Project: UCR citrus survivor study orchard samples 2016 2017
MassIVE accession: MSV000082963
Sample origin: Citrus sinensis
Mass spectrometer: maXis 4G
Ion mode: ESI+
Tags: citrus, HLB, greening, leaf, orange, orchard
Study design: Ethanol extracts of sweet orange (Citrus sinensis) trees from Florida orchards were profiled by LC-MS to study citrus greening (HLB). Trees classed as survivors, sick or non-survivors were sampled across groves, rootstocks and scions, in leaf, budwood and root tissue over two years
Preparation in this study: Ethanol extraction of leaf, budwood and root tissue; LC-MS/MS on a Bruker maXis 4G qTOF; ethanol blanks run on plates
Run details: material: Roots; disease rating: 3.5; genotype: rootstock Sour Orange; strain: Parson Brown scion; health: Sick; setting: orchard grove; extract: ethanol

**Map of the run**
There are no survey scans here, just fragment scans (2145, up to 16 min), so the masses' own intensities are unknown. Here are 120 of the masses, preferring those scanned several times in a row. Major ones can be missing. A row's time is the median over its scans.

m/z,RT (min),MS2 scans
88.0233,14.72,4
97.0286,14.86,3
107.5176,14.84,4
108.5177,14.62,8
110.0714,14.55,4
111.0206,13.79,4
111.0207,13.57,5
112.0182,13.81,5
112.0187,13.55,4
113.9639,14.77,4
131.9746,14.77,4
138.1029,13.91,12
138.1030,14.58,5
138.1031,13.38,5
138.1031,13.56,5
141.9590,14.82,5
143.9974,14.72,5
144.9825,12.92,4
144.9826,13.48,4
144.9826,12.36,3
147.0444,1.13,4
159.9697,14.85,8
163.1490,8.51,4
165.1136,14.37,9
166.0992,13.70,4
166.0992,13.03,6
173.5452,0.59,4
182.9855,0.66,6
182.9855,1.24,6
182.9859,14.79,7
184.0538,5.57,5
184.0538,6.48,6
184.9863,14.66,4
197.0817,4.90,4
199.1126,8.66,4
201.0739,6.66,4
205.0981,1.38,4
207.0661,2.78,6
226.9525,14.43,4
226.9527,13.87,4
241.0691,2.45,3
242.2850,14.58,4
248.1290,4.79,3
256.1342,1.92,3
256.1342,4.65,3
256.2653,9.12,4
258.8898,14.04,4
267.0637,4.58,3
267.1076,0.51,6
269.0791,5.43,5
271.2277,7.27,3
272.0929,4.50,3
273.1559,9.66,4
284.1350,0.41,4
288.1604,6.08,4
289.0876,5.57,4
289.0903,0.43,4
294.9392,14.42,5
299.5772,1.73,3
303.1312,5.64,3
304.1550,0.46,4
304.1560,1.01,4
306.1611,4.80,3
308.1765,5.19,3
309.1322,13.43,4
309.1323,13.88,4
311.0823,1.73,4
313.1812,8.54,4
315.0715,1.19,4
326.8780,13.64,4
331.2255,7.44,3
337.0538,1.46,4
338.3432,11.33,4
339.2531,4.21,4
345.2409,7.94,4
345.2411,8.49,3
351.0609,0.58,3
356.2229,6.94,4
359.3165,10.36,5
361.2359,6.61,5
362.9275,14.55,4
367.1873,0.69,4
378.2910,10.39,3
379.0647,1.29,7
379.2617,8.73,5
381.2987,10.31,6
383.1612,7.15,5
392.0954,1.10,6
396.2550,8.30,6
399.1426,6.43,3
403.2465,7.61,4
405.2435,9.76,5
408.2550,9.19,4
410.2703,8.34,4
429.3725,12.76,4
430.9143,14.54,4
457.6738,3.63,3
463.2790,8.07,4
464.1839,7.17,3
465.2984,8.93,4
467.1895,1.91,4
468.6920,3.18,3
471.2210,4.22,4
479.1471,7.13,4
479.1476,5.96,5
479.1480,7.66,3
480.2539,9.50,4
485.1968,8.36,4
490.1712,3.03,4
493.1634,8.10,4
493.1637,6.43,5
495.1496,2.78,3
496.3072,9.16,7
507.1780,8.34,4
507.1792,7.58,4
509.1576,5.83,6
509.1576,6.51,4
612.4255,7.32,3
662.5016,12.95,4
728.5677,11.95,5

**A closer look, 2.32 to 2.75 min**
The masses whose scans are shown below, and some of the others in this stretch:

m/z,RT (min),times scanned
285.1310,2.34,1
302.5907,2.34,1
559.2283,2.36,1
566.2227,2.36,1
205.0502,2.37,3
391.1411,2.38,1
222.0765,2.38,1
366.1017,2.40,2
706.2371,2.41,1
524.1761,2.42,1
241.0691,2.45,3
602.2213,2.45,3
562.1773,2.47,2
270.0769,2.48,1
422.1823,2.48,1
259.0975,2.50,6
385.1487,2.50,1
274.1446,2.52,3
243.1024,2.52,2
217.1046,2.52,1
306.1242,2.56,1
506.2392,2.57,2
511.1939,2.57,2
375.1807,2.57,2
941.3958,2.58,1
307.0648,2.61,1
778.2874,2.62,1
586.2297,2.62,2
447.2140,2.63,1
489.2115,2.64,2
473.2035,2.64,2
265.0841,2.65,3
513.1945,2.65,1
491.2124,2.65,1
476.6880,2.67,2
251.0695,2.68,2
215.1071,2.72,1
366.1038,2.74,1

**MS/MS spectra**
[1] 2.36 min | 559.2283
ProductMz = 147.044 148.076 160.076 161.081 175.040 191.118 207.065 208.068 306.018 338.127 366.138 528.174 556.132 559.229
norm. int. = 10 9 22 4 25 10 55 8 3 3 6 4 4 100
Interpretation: Ion C28H35N2O10+, likely [M+H]+ of C28H34N2O10; structure open. (p = 0.77).
Ranked candidates for C28H34N2O10 [M+H]+: CNCCc1c[nH]c2ccc(OC3OC(COC(=O)C=Cc4cc(OC)c(O)c(OC)c4)C(O)C(O)C3O)cc12 (in silico) 0.16 | other 0.84
Peak formulas, by exact mass: m/z 559.229 C28H35N2O10+ precursor | m/z 366.138 C14H24NO10+ loss of C14H11N | m/z 207.065 C11H11O4+ | m/z 191.118 C11H15N2O+ | m/z 175.040 C10H7O3+ | m/z 160.076 C10H10NO+ | m/z 148.076 C9H10NO+ | m/z 147.044 C9H7O2+

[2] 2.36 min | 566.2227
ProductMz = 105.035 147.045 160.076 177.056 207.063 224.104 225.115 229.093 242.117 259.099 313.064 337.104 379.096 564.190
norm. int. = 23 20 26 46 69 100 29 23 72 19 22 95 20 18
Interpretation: Ion C27H36NO12+, likely [M+H]+ of C27H35NO12; structure open. A better scan would help confirm this. (p = 0.84).
Peak formulas, by exact mass: m/z 242.117 C15H16NO2+ | m/z 229.093 C7H17O8+ | m/z 177.056 C10H9O3+ | m/z 160.076 C10H10NO+ | m/z 147.045 C9H7O2+ | m/z 105.035 C7H5O+

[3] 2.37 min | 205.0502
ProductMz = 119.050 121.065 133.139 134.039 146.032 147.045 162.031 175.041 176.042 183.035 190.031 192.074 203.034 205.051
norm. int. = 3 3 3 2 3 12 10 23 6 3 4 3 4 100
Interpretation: Composition C11H9O4+; not identified further. A better scan would help confirm this. (p = 0.98).
Ranked candidates for C11H8O4 [M+H]+: 7-methoxy-2-oxo-2H-chromene-8-carbaldehyde, COc1ccc2ccc(=O)oc2c1C=O 0.10 | other 0.90
Peak formulas, by exact mass: m/z 205.051 C11H9O4+ precursor | m/z 175.041 C10H7O3+ loss of CH2O | m/z 147.045 C9H7O2+ loss of C2H2O2 | m/z 121.065 C8H9O+ loss of C3O3 | m/z 119.050 C8H7O+ loss of C3H2O3

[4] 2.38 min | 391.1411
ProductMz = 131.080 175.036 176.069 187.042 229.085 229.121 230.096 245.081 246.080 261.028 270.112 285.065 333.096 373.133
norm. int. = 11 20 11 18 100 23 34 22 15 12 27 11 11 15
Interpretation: Ion formula probably C20H23O8+. A better scan would help confirm this. (p = 0.89).
Peak formulas, by exact mass: m/z 333.096 C17H17O7+ loss of C3H6O | m/z 245.081 C14H13O4+ loss of C6H10O4 | m/z 229.121 C15H17O2+ loss of C5H6O6 | m/z 229.085 C14H13O3+ loss of C6H10O5

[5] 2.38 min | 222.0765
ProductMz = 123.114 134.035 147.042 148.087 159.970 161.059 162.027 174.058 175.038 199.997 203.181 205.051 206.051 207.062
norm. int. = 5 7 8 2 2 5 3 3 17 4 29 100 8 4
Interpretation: Ion formula probably C11H12NO4+. (p = 0.60).
Peak formulas, by exact mass: m/z 205.051 C11H9O4+ loss of NH3 | m/z 175.038 C10H7O3+ loss of CH5NO | m/z 161.059 C10H9O2+ loss of CH3NO2

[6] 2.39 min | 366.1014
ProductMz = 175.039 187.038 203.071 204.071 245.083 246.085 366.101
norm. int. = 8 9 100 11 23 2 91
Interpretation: Composition C17H20NO6S+; not identified further. (p = 0.98). Class: Coumarins and derivatives.
Peak formulas, by exact mass: m/z 203.071 C12H11O3+ loss of C5H9NO3S | m/z 187.038 C11H7O3+ loss of C6H13NO3S | m/z 175.039 C10H7O3+ loss of C7H13NO3S

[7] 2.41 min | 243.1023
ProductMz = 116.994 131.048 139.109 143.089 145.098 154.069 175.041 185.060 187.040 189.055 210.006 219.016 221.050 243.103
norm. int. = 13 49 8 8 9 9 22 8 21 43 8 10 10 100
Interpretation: Composition C15H15O3+; not identified further.

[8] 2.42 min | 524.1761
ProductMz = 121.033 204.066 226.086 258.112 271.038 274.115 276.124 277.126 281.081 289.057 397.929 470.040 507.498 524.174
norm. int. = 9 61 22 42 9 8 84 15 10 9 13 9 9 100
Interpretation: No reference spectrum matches. Formula candidates: C24H30NO12+ 0.35.

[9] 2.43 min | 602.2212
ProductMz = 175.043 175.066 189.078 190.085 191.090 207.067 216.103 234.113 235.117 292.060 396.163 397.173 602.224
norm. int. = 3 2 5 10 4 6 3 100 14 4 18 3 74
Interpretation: Ion formula probably C30H36NO12+. (p = 0.65).
Peak formulas, by exact mass: m/z 602.224 C30H36NO12+ precursor | m/z 292.060 C17H10NO4+ | m/z 234.113 C13H16NO3+ | m/z 207.067 C11H11O4+ | m/z 190.085 C11H12NO2+

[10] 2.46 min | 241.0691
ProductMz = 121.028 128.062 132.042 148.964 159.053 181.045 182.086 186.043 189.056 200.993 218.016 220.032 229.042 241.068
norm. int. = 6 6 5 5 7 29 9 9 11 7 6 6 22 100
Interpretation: Composition C9H14NaO6+; not identified further. A better scan would help confirm this.

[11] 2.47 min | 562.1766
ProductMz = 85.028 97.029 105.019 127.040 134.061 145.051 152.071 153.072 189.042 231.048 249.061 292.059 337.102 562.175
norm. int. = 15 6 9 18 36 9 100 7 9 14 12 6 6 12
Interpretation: Ion C23H32NO15+, likely [M+H]+ of C23H31NO15; structure open. (p = 0.90).
Peak formulas, by exact mass: m/z 562.175 C23H32NO15+ precursor | m/z 249.061 C9H13O8+ | m/z 152.071 C8H10NO2+ | m/z 145.051 C6H9O4+ | m/z 134.061 C8H8NO+ | m/z 127.040 C6H7O3+ | m/z 105.019 C3H5O4+ | m/z 97.029 C5H5O2+ | m/z 85.028 C4H5O2+

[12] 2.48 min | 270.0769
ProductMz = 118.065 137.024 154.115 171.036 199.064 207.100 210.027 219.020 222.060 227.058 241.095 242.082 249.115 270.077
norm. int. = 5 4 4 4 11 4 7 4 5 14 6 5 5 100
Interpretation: Ion formula probably C15H12NO4+.

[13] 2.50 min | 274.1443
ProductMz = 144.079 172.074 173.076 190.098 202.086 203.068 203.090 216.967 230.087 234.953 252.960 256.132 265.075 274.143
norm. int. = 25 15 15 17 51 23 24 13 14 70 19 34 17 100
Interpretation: Ion formula probably C16H20NO3+. Much of the strong signal is not assigned to this ion.

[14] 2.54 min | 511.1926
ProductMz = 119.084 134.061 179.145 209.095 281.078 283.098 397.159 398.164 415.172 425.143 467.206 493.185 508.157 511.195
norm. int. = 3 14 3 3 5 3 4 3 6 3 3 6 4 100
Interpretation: Ion formula probably C26H32NaO9+. A better scan would help confirm this.

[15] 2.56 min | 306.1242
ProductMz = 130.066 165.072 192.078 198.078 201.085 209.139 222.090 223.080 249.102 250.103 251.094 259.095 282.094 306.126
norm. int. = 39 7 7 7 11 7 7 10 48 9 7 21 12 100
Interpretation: Ion C18H16N3O2+, likely [M+H]+ of C18H15N3O2; structure open. A better scan would help confirm this. (p = 0.74).
Peak formulas, by exact mass: m/z 306.126 C18H16N3O2+ precursor | m/z 249.102 C16H13N2O+ loss of C2H3NO | m/z 222.090 C15H12NO+ loss of C3H4N2O | m/z 192.078 C9H10N3O2+ loss of C9H6 | m/z 130.066 C9H8N+ loss of C9H8N2O2

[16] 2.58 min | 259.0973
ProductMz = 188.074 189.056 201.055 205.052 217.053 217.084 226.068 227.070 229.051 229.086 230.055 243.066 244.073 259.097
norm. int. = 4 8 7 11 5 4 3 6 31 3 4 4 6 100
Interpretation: Ion C15H15O4+, likely [M+H]+ of C15H14O4; structure open. (p = 0.87).
Ranked candidates for C15H14O4 [M+H]+: Xanthoxyletin, COc1c2c(cc3oc(=O)ccc13)OC(C)(C)C=C2 0.24 | 5-Methoxyseselin, COc1cc2c(c3oc(=O)ccc13)C=CC(C)(C)O2 0.07 | other 0.69
Peak formulas, by exact mass: m/z 259.097 C15H15O4+ precursor | m/z 243.066 C14H11O4+ loss of CH4 | m/z 229.086 C14H13O3+ loss of CH2O | m/z 229.051 C13H9O4+ loss of C2H6 | m/z 227.070 C14H11O3+ loss of CH4O | m/z 201.055 C12H9O3+ loss of C3H6O | m/z 189.056 C11H9O3+ loss of C4H6O

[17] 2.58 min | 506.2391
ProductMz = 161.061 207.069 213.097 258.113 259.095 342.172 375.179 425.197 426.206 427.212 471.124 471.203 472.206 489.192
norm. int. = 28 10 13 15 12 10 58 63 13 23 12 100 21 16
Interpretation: Ion C26H36NO9+, likely [M+NH4]+ of C26H32O9; structure open. (p = 0.92).
Ranked candidates for C26H32O9 [M+NH4]+: Limonoate A-ring-lactone, CC1(C)OC2CC(=O)OCC23C1CC(=O)C1(C)C3CCC(C)(C(O)c2ccoc2)C12OC2C(=O)O 0.06 | CC1(C)OC(=O)CC(O)C2(C)C1CC(=O)C1(C)C2C(O)CC2(C)C(c3ccoc3)OC(=O)C3OC321 0.04 | other 0.90
Peak formulas, by exact mass: m/z 471.203 C26H31O8+ loss of H2O + NH3 | m/z 427.212 C25H31O6+ loss of CH5NO3 | m/z 425.197 C25H29O6+ | m/z 375.179 C21H27O6+ loss of C5H9NO3 | m/z 342.172 C20H24NO4+ loss of C6H12O5 | m/z 259.095 C15H15O4+ | m/z 258.113 C15H16NO3+ | m/z 213.097 C7H17O7+ | m/z 161.061 C10H9O2+

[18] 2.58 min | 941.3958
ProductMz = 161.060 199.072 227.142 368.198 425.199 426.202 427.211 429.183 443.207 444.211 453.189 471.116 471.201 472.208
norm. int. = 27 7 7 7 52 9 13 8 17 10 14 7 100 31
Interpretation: [2M+H]+ of C26H30O8; probably Limonin, CC1(C)OC2CC(=O)OCC23C1CC(=O)C1(C)C3CCC2(C)C(c3ccoc3)OC(=O)C3OC321 or a near isomer. Another ion of the same compound would help confirm this. (p = 0.75).
Peak formulas, by exact mass: m/z 471.201 C26H31O8+ | m/z 443.207 C25H31O7+ | m/z 429.183 C31H25O2+ | m/z 427.211 C25H31O6+ | m/z 227.142 C16H19O+ | m/z 161.060 C10H9O2+

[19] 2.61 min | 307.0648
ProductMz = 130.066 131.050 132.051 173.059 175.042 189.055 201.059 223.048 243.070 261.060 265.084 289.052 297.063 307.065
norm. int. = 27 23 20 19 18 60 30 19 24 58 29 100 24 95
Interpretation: Composition C15H15O5S+; not identified further. A better scan would help confirm this.

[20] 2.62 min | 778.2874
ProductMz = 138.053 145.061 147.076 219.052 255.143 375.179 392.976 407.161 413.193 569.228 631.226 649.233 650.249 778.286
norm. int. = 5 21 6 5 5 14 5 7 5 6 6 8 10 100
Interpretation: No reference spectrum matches. No confident formula. Small ions: 147.076 C5H11N2O3+.

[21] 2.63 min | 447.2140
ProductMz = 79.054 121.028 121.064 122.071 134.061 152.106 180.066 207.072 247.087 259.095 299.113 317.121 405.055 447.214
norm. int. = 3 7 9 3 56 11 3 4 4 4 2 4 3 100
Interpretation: Ion C23H31N2O7+, likely [M+H]+ of C23H30N2O7; structure open. (p = 0.91). Class: Benzene and substituted derivatives. A better scan would help confirm this.
Ranked candidates for C23H30N2O7 [M+H]+: CNCCc1ccc(OC2OC(COC(=O)c3ccccc3NC)C(O)C(O)C2O)cc1 (in silico) 0.16 | other 0.84
Peak formulas, by exact mass: m/z 447.214 C23H31N2O7+ precursor | m/z 299.113 C14H19O7+ loss of C9H12N2 | m/z 180.066 C9H10NO3+ | m/z 152.106 C9H14NO+ | m/z 134.061 C8H8NO+ | m/z 121.064 C8H9O+ | m/z 121.028 C7H5O2+ | m/z 79.054 C6H7+

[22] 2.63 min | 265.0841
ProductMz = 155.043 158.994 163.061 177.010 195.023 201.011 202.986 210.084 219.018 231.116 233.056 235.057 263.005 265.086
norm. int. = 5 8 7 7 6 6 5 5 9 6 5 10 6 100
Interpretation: Composition C15H14NaO3+; not identified further. Another ion of the same compound would help confirm this.

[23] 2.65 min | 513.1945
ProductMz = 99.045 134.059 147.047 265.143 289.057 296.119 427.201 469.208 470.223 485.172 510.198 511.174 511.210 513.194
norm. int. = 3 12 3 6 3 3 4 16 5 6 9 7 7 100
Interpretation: Ion formula probably C22H34NaO12+. A better scan would help confirm this.

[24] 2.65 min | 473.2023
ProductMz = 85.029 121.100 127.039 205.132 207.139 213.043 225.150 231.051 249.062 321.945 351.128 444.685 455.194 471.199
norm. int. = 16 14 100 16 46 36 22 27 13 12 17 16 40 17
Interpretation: Composition C22H33O11+; not identified further. (p = 0.94).
Peak formulas, by exact mass: m/z 455.194 C22H31O10+ loss of H2O | m/z 351.128 C14H23O10+ loss of C8H10O | m/z 249.062 C9H13O8+ | m/z 231.051 C9H11O7+ | m/z 225.150 C13H21O3+ | m/z 207.139 C13H19O2+ | m/z 127.039 C6H7O3+ | m/z 121.100 C9H13+ | m/z 85.029 C4H5O2+

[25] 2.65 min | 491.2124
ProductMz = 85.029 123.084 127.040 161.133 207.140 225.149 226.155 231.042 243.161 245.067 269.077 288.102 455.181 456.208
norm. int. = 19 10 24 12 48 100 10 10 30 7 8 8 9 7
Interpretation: Composition C22H35O12+; not identified further. (p = 0.93).
Peak formulas, by exact mass: m/z 245.067 C10H13O7+ | m/z 243.161 C13H23O4+ | m/z 225.149 C13H21O3+ | m/z 207.140 C13H19O2+ | m/z 161.133 C12H17+ | m/z 127.040 C6H7O3+ | m/z 85.029 C4H5O2+

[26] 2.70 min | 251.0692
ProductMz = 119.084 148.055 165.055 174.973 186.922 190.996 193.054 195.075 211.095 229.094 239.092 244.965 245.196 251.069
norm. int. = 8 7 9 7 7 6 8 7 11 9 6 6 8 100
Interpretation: Composition C14H12NaO3+; not identified further. Another ion of the same compound would help confirm this.

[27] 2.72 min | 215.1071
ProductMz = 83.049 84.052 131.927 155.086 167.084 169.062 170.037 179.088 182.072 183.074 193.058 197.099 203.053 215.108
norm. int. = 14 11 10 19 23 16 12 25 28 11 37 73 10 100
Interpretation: Ion formula probably C14H15O2+.

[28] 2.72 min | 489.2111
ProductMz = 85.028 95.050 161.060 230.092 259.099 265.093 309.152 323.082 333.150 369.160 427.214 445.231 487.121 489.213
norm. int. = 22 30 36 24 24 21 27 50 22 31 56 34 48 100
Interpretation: Appears at about the same time as scan 17, and together they fit one molecule, C26H32O9, as [M+NH4]+ there and [M+H]+ here. The ion is then C26H33O9+.

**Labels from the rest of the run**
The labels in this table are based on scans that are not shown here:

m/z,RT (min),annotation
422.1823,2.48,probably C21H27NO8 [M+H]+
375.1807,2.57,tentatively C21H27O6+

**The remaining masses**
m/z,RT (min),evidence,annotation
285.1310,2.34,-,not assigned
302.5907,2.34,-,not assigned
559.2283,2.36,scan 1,probably C28H34N2O10 [M+H]+
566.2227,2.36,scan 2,probably C27H35NO12 [M+H]+
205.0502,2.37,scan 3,probably C11H9O4+
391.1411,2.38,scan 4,tentatively C20H23O8+
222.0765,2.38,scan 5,tentatively C11H12NO4+
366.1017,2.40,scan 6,C17H20NO6S+
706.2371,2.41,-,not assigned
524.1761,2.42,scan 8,not assigned
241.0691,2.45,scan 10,probably C9H14NaO6+
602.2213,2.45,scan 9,tentatively C30H36NO12+
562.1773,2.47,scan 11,probably C23H31NO15 [M+H]+
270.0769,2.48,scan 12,tentatively C15H12NO4+
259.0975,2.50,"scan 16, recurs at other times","probably C15H14O4 [M+H]+ (perhaps background, or a peak's tail)"
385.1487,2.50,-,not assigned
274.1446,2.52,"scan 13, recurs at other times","tentatively C16H20NO3+ (the spectrum may be mixed) (perhaps background, or a peak's tail)"
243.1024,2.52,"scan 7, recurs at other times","probably C15H15O3+ (perhaps background, or a peak's tail)"
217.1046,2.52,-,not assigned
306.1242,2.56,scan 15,probably C18H15N3O2 [M+H]+
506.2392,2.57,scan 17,probably C26H32O9 [M+NH4]+
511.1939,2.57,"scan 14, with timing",probably [M+Na]+ of the molecule that gives 506.2392 (C26H32O9)
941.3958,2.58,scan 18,"likely Limonin or an isomer, C26H30O8 [2M+H]+"
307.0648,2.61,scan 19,probably C15H15O5S+
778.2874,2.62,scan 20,not assigned
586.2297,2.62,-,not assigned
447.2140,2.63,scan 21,probably C23H30N2O7 [M+H]+
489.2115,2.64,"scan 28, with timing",probably [M+H]+ of the molecule that gives 506.2392 (C26H32O9)
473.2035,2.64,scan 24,C22H33O11+
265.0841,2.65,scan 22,probably C15H14NaO3+
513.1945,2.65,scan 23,tentatively C22H34NaO12+
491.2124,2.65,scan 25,C22H35O12+
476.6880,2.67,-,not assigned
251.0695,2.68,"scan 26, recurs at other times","probably C14H12NaO3+ (perhaps background, or a peak's tail)"
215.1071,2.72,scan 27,tentatively C14H15O2+
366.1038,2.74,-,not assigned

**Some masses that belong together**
- At 2.57 min, 3 masses probably come from one molecule, C26H32O9: 506.2392 [M+NH4]+, 489.2115 [M+H]+ and 511.1939 [M+Na]+.